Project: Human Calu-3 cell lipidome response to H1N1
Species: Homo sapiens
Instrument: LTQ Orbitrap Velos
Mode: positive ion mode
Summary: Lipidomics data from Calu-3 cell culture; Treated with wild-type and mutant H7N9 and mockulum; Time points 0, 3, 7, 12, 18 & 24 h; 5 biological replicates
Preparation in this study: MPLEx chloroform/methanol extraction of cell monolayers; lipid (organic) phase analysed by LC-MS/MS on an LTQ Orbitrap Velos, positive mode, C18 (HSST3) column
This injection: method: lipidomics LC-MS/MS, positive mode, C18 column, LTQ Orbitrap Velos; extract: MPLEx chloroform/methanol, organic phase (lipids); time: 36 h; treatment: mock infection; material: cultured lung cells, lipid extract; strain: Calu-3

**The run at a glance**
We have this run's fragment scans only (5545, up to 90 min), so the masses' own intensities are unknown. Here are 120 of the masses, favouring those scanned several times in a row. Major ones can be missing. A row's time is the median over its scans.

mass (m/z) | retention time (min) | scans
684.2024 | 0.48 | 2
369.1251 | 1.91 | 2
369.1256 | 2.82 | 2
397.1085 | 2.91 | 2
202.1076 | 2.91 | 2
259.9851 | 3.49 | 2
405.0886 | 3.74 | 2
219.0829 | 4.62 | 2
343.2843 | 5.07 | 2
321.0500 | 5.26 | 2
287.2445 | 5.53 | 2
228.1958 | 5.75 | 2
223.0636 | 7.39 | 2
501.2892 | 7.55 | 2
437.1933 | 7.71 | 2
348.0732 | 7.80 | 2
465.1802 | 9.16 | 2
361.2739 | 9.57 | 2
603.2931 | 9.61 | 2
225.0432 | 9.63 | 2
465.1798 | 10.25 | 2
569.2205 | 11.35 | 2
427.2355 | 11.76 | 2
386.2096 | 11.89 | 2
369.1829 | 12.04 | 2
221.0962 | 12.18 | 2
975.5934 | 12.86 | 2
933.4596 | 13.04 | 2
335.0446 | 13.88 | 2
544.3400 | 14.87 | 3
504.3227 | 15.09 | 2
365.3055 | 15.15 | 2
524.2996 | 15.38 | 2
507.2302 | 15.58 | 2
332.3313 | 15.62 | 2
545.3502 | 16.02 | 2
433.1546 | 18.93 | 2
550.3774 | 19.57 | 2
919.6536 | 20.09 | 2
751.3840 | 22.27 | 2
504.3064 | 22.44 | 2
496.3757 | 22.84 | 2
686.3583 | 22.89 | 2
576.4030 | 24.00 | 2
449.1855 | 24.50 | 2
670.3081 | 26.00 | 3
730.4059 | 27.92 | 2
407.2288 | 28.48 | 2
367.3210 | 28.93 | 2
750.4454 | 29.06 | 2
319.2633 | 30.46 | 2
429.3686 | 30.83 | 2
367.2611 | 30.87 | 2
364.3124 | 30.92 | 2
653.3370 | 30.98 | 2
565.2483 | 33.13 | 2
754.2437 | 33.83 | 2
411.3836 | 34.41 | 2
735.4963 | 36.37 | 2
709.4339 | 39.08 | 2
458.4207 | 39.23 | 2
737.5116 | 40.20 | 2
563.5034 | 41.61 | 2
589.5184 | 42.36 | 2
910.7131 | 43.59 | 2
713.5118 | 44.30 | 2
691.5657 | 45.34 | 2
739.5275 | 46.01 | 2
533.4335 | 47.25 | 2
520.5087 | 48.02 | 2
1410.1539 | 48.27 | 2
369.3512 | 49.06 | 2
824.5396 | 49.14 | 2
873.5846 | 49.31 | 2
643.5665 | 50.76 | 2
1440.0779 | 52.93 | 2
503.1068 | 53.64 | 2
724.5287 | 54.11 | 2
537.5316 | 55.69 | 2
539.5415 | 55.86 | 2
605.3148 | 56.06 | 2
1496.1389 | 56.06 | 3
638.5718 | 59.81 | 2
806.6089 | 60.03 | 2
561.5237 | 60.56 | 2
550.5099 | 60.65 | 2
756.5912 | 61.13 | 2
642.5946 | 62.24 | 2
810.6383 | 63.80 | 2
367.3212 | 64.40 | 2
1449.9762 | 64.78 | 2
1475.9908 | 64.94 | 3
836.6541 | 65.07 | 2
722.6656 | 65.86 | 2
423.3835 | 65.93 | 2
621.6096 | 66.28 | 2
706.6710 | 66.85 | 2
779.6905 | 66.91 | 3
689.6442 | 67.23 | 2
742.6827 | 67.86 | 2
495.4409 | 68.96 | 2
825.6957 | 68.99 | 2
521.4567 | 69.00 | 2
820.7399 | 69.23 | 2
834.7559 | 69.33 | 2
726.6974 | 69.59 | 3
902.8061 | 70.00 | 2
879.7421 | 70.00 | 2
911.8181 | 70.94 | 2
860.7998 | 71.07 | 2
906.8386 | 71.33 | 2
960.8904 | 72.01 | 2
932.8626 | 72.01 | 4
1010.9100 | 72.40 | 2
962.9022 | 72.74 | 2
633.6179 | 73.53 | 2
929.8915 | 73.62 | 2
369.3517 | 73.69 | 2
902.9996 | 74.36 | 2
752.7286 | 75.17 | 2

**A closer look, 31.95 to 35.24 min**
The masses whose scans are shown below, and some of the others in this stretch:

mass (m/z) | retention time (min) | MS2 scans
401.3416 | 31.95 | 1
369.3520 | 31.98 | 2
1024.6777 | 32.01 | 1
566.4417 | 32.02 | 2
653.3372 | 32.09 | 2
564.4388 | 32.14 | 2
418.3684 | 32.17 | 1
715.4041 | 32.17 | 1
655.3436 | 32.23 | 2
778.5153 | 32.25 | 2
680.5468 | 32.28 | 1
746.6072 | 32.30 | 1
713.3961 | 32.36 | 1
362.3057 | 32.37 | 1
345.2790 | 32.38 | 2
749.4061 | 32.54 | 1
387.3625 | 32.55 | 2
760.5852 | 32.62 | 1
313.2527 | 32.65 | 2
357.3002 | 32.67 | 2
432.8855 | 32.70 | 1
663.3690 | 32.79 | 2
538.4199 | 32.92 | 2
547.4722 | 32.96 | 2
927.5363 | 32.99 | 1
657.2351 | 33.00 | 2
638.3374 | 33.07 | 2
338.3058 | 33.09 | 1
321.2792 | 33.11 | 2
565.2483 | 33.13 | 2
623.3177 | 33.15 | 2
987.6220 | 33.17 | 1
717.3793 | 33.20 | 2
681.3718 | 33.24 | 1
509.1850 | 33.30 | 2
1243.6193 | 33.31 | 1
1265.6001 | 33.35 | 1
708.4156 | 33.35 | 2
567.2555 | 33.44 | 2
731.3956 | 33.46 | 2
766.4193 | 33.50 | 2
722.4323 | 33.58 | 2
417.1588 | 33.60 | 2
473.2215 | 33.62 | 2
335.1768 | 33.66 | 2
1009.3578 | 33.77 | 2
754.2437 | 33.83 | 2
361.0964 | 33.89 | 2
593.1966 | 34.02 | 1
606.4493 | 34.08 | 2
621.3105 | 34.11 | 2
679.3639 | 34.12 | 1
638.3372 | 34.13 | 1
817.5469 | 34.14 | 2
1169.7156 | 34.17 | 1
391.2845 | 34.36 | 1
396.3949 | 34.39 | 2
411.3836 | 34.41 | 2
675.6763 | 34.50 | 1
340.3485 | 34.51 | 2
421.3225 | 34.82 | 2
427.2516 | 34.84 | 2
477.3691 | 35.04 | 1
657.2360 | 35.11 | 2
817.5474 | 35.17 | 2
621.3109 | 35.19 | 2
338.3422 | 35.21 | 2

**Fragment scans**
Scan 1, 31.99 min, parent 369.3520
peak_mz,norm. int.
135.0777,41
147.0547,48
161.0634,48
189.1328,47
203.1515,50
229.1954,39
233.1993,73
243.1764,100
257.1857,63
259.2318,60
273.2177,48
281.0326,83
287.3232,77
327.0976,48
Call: The ion is C27H45+. This scan alone may not settle the call. Some main peaks are unassigned, so the spectrum may be mixed.

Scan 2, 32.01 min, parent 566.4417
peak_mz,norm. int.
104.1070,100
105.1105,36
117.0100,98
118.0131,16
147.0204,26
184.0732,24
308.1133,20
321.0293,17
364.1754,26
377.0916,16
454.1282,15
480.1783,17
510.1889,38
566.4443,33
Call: Low-mass fragments fit 104.1070 C5H14NO+.

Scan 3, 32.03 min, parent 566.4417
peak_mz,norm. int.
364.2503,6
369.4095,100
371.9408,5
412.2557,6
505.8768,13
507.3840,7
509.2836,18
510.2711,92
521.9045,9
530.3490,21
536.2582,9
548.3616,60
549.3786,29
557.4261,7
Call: Ion formula probably C33H60NO6+.

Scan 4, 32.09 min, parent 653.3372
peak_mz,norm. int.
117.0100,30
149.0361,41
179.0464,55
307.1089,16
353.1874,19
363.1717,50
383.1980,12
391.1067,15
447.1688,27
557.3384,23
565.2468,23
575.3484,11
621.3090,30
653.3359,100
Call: Neutral losses: CH4O to 621.3090. Formula candidates: C34H55O8P2+ 0.22.

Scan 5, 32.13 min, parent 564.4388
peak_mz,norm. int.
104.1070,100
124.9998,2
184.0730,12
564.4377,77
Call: Likely formula C30H62NO6P ([M+H]+, ion C30H63NO6P+). Confidence 0.93. Likely class: Glycerophospholipids.
Fragment ions: 564.4377: precursor | 184.0730: C5H15NO4P+ | 104.1070: C5H14NO+

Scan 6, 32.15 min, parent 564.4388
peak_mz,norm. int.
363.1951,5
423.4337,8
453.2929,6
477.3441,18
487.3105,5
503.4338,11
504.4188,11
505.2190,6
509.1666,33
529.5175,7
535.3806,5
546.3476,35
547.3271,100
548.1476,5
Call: The ion is C30H63NO6P+. This scan alone may not settle the call. Some main peaks are unassigned, so the spectrum may be mixed.

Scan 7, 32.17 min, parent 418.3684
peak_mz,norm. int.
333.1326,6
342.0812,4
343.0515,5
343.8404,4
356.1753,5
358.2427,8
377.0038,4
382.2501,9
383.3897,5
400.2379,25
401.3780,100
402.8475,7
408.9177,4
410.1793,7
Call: Ion formula probably C27H48NO2+. Some main peaks are unassigned, so the spectrum may be mixed.

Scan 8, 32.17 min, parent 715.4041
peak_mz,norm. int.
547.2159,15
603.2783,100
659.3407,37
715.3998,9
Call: Neutral losses: C4H8 to 659.3407. Formula candidates: C40H59O11+ 0.19; C33H64O14P+ 0.18.

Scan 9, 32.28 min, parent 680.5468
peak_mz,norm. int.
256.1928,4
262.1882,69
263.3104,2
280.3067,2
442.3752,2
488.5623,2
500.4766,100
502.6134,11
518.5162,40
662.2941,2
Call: The ion is C40H74NO7+. This scan alone may not settle the call.

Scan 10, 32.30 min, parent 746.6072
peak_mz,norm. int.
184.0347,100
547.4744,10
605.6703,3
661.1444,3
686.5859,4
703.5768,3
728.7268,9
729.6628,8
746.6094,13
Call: Ion formula probably C42H85NO7P+. This scan alone may not settle the call. Some main peaks are unassigned, so the spectrum may be mixed.

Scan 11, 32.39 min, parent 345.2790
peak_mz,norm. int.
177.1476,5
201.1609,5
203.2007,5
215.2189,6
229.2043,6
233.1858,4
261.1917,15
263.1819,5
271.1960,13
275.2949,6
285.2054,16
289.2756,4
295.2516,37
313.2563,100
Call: The ion is C23H37O2+. This scan alone may not settle the call. Some main peaks are unassigned, so the spectrum may be mixed.

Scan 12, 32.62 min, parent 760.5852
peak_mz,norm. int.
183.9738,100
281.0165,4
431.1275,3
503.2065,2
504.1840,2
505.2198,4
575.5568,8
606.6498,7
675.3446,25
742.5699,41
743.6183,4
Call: The ion is C42H83NO8P+. This scan alone may not settle the call. Some main peaks are unassigned, so the spectrum may be mixed.

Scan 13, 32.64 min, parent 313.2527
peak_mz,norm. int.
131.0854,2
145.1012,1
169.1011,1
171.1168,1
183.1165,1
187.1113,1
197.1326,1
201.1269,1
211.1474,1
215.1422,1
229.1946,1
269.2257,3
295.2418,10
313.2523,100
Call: Likely formula C22H34O2 ([M+H-H2O]+, ion C22H33O+). Confidence 0.70.
Fragment ions: 313.2523: precursor | 295.2418: C22H31+ loss of H2O | 269.2257: C20H29+ loss of C2H4O | 229.1946: C17H25+ loss of C5H8O | 215.1422: C15H19O+ loss of C7H14 | 211.1474: C16H19+ | 201.1269: C14H17O+ | 197.1326: C15H17+ | 187.1113: C13H15O+ | 183.1165: C14H15+ | 171.1168: C13H15+ | 169.1011: C13H13+ | 145.1012: C11H13+ | 131.0854: C10H11+

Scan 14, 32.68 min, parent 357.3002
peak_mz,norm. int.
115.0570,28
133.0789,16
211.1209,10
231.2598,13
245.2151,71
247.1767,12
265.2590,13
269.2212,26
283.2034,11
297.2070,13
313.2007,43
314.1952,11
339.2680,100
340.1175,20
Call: Ion formula probably C21H41O4+. This scan alone may not settle the call. Some main peaks are unassigned, so the spectrum may be mixed.

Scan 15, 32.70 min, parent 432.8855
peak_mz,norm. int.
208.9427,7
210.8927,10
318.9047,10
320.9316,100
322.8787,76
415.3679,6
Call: Reads as inorganic or metal-containing ion. This scan alone may not settle the call. Confidence 0.78.

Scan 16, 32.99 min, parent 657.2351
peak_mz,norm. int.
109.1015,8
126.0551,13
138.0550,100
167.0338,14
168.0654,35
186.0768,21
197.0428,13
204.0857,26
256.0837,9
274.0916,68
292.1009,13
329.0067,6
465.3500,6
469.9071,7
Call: Likely formula C25H42N2O19 ([M+H-H2O]+, ion C25H41N2O18+). Confidence 0.97. Likely class: Organooxygen compounds.
Fragment ions: 274.0916: C11H16NO7+ | 204.0857: C8H14NO5+ | 186.0768: C8H12NO4+ | 168.0654: C8H10NO3+ | 167.0338: C8H7O4+ | 138.0550: C7H8NO2+ | 126.0551: C6H8NO2+ | 109.1015: C8H13+
Structure candidates for C25H42N2O19 [M+H-H2O]+, most likely first: 0.10 Adgggg, CC(=O)NC1C(O)CC(OC2C(O)C(CO)OC(OC3C(O)C(CO)OC(O)C3NC(C)=O)C2O)(C(=O)O)OC1C(O)C(O)CO | 0.09 beta-Galp-(1->3)-[beta-Neup5Ac-(2->6)]-GalpNAc, CC(=O)NC1C(O)CC(OCC2OC(O)C(NC(C)=O)C(OC3OC(CO)C(O)C(O)C3O)C2O)(C(=O)O)OC1C(O)C(O)CO | 0.08 3'-SLN, CC(=O)NC1C(O)OC(CO)C(OC2OC(CO)C(O)C(OC3(C(=O)O)CC(O)C(NC(C)=O)C(C(O)C(O)CO)O3)C2O)C1O | 0.07 CC(=O)NC1C(O)OC(COC2(C(=O)O)CC(O)C(NC(C)=O)C(C(O)C(O)CO)O2)C(OC2OC(CO)C(O)C(O)C2O)C1O | 0.66 something else

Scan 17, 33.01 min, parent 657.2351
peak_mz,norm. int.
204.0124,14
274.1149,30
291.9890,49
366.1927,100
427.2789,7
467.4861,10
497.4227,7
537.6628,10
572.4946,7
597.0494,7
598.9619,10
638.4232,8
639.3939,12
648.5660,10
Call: Likely formula C25H42N2O19 ([M+H-H2O]+, ion C25H41N2O18+). Confidence 0.93. Likely class: Organooxygen compounds. This scan alone may not settle the call.
Fragment ions: 366.1927: C22H26N2O3+• | 274.1149: C11H18N2O6+•
Structure candidates for C25H42N2O19 [M+H-H2O]+, most likely first: 0.09 Adgggg, CC(=O)NC1C(O)CC(OC2C(O)C(CO)OC(OC3C(O)C(CO)OC(O)C3NC(C)=O)C2O)(C(=O)O)OC1C(O)C(O)CO | 0.08 beta-Galp-(1->3)-[beta-Neup5Ac-(2->6)]-GalpNAc, CC(=O)NC1C(O)CC(OCC2OC(O)C(NC(C)=O)C(OC3OC(CO)C(O)C(O)C3O)C2O)(C(=O)O)OC1C(O)C(O)CO | 0.07 3'-SLN, CC(=O)NC1C(O)OC(CO)C(OC2OC(CO)C(O)C(OC3(C(=O)O)CC(O)C(NC(C)=O)C(C(O)C(O)CO)O3)C2O)C1O | 0.07 CC(=O)NC1C(O)OC(COC2(C(=O)O)CC(O)C(NC(C)=O)C(C(O)C(O)CO)O2)C(OC2OC(CO)C(O)C(O)C2O)C1O | 0.69 something else

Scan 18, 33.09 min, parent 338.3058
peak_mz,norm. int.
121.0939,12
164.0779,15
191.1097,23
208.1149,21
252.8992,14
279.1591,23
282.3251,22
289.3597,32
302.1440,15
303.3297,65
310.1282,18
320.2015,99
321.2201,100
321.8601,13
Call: The ion is C21H40NO2+. This scan alone may not settle the call.

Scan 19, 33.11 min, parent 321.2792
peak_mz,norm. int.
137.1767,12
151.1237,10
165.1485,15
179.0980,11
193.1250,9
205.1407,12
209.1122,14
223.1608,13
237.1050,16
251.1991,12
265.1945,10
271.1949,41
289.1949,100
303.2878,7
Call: The ion is C21H37O2+. This scan alone may not settle the call. Some main peaks are unassigned, so the spectrum may be mixed.

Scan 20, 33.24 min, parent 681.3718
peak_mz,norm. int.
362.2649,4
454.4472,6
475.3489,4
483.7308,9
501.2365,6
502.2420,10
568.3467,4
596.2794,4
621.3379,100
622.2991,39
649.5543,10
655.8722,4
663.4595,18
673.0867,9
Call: Neutral losses: C3H9N to 622.2991. Formula candidates: C36H54N2NaO9+ 0.09.

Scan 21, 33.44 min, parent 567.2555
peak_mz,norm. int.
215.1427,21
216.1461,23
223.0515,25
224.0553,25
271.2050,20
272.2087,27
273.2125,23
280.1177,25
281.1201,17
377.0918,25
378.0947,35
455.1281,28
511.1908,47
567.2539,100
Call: Unassigned.

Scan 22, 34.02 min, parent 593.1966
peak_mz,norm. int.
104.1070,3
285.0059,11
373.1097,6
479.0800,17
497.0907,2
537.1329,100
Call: Neutral losses: C4H8 to 537.1329. Formula candidates: C27H33N2O13+ 0.08.

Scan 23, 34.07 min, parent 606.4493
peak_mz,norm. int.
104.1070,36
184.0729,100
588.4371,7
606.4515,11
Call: LPC 24:1, C32H64NO7P, [M+H]+; lysophosphatidylcholine by its class-specific fragments. Double-bond position and branching are not determined.
Fragment ions: 606.4515: precursor | 588.4371: C32H63NO6P+ loss of H2O | 184.0729: C5H15NO4P+ | 104.1070: C5H14NO+

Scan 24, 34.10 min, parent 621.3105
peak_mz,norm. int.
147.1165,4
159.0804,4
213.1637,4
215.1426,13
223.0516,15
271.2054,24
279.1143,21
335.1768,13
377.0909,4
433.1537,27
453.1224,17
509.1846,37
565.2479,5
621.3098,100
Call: Likely formula C33H50O7P2 ([M+H]+, ion C33H51O7P2+). Confidence 0.96. Likely class: Benzene and substituted derivatives.
Fragment ions: 621.3098: precursor | 565.2479: C29H43O7P2+ loss of C4H8 | 509.1846: C25H35O7P2+ | 453.1224: C21H27O7P2+ | 433.1537: C19H31O7P2+ | 377.0909: C15H23O7P2+ | 335.1768: C19H28O3P+ | 279.1143: C15H20O3P+ | 271.2054: C19H27O+ | 223.0516: C11H12O3P+ | 215.1426: C15H19O+ | 213.1637: C16H21+ | 159.0804: C11H11O+ | 147.1165: C11H15+

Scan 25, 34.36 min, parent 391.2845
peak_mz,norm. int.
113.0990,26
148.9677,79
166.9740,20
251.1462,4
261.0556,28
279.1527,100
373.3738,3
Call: Ion formula probably C24H39O4+. Some main peaks are unassigned, so the spectrum may be mixed.

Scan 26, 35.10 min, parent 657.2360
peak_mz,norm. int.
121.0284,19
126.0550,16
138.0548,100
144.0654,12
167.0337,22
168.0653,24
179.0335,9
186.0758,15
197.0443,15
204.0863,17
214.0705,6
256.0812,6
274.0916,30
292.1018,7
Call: [M+H-H2O]+, C25H42N2O19, CC(=O)NC1C(O)OC(CO)C(OC2OC(CO)C(O)C(OC3(C(=O)O)CC(O)C(NC(C)=O)C(C(O)C(O)CO)O3)C2O)C1O, 3'-SLN [level 2] The isomer 6'-SLN (CC(=O)NC1C(O)OC(CO)C(OC2OC(COC3(C(=O)O)CC(O)C(NC(C)=O)C(C(O)C(O)CO)O3)C(O)C(O)C2O)C1O) fits about as well.
Fragment ions: 292.1018: C11H18NO8+ | 274.0916: C11H16NO7+ | 256.0812: C11H14NO6+ | 214.0705: C9H12NO5+ | 204.0863: C8H14NO5+ | 197.0443: C9H9O5+ | 186.0758: C8H12NO4+ | 179.0335: C9H7O4+ | 168.0653: C8H10NO3+ | 167.0337: C8H7O4+ | 144.0654: C6H10NO3+ | 138.0548: C7H8NO2+ | 126.0550: C6H8NO2+ | 121.0284: C7H5O2+

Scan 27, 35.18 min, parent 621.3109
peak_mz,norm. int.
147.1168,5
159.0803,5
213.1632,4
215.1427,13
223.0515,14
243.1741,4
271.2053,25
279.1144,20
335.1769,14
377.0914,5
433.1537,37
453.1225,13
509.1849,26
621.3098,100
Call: Likely formula C33H50O7P2 ([M+H]+, ion C33H51O7P2+). Confidence 0.96. Likely class: Benzene and substituted derivatives.
Fragment ions: 621.3098: precursor | 509.1849: C25H35O7P2+ | 453.1225: C21H27O7P2+ | 433.1537: C19H31O7P2+ | 377.0914: C15H23O7P2+ | 335.1769: C19H28O3P+ | 279.1144: C15H20O3P+ | 271.2053: C19H27O+ | 243.1741: C17H23O+ | 223.0515: C11H12O3P+ | 215.1427: C15H19O+ | 213.1632: C16H21+ | 159.0803: C11H11O+ | 147.1168: C11H15+

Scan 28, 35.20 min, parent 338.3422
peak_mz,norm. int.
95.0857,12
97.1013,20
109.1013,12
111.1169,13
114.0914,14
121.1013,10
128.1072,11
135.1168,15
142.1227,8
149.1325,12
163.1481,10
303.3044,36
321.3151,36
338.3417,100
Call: Likely formula C22H43NO ([M+H]+, ion C22H44NO+). Confidence 0.97. Likely class: Fatty Acyls.
Fragment ions: 338.3417: precursor | 321.3151: C22H41O+ loss of NH3 | 303.3044: C22H39+ loss of H2O + NH3 | 163.1481: C12H19+ | 149.1325: C11H17+ | 142.1227: C8H16NO+ | 135.1168: C10H15+ | 128.1072: C7H14NO+ | 121.1013: C9H13+ | 114.0914: C6H12NO+ | 111.1169: C8H15+ | 109.1013: C8H13+ | 97.1013: C7H13+ | 95.0857: C7H11+

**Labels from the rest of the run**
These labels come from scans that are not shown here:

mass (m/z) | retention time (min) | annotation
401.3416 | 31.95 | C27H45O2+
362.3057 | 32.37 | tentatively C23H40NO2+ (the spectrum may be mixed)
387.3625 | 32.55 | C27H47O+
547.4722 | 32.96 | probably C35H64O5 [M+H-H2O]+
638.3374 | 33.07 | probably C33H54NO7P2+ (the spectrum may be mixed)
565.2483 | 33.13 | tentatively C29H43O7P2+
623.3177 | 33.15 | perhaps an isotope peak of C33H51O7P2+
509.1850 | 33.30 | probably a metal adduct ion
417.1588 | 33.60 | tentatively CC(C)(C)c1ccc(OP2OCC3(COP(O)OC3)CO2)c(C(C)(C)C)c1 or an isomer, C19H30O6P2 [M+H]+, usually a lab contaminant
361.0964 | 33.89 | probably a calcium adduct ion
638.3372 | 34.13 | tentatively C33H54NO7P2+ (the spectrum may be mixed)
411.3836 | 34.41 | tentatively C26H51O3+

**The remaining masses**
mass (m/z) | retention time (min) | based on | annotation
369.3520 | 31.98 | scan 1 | probably C27H45+ (the spectrum may be mixed)
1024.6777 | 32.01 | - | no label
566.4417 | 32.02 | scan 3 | tentatively C33H60NO6+
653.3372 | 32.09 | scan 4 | no label
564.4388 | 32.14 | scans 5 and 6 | probably C30H62NO6P [M+H]+
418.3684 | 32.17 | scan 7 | tentatively C27H48NO2+ (the spectrum may be mixed)
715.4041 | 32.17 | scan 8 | no label
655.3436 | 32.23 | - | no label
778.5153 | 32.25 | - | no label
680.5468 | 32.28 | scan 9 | probably C40H74NO7+
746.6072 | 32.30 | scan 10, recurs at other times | tentatively C42H85NO7P+ (the spectrum may be mixed) (perhaps background, or a peak's tail)
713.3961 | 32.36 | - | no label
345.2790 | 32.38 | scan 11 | probably C23H37O2+ (the spectrum may be mixed)
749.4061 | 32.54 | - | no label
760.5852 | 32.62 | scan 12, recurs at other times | probably C42H83NO8P+ (the spectrum may be mixed) (perhaps background, or a peak's tail)
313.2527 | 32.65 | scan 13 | probably C22H34O2 [M+H-H2O]+
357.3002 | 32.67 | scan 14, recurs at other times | tentatively C21H41O4+ (the spectrum may be mixed) (perhaps background, or a peak's tail)
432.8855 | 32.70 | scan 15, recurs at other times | probably an inorganic or metal-containing ion (perhaps background, or a peak's tail)
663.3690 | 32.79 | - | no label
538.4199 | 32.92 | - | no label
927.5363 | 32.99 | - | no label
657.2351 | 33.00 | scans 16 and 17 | probably C25H42N2O19 [M+H-H2O]+
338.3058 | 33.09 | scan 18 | probably C21H40NO2+
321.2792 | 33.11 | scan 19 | probably C21H37O2+ (the spectrum may be mixed)
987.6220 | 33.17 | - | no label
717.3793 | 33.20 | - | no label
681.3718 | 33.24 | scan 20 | no label
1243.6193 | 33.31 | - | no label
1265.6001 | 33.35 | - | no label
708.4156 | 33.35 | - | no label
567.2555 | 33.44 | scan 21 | no label
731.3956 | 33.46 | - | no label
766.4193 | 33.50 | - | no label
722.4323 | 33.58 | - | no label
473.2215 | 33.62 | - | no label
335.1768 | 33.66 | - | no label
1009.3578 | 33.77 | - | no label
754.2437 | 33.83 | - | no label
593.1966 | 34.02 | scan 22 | no label
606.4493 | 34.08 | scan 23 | LPC 24:1, C32H64NO7P [M+H]+
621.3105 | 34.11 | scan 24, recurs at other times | probably C33H50O7P2 [M+H]+ (perhaps background, or a peak's tail)
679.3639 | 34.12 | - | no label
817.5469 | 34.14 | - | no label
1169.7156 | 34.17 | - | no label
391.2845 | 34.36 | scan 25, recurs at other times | tentatively C24H39O4+ (the spectrum may be mixed) (perhaps background, or a peak's tail)
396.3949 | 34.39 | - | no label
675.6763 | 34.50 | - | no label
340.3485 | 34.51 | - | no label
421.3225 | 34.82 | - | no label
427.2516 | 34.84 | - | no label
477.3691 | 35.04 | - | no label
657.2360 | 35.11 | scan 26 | putatively 3'-SLN or an isomer, C25H42N2O19 [M+H-H2O]+
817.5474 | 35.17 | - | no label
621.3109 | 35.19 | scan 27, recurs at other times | probably C33H50O7P2 [M+H]+ (perhaps background, or a peak's tail)
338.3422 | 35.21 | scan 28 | probably C22H43NO [M+H]+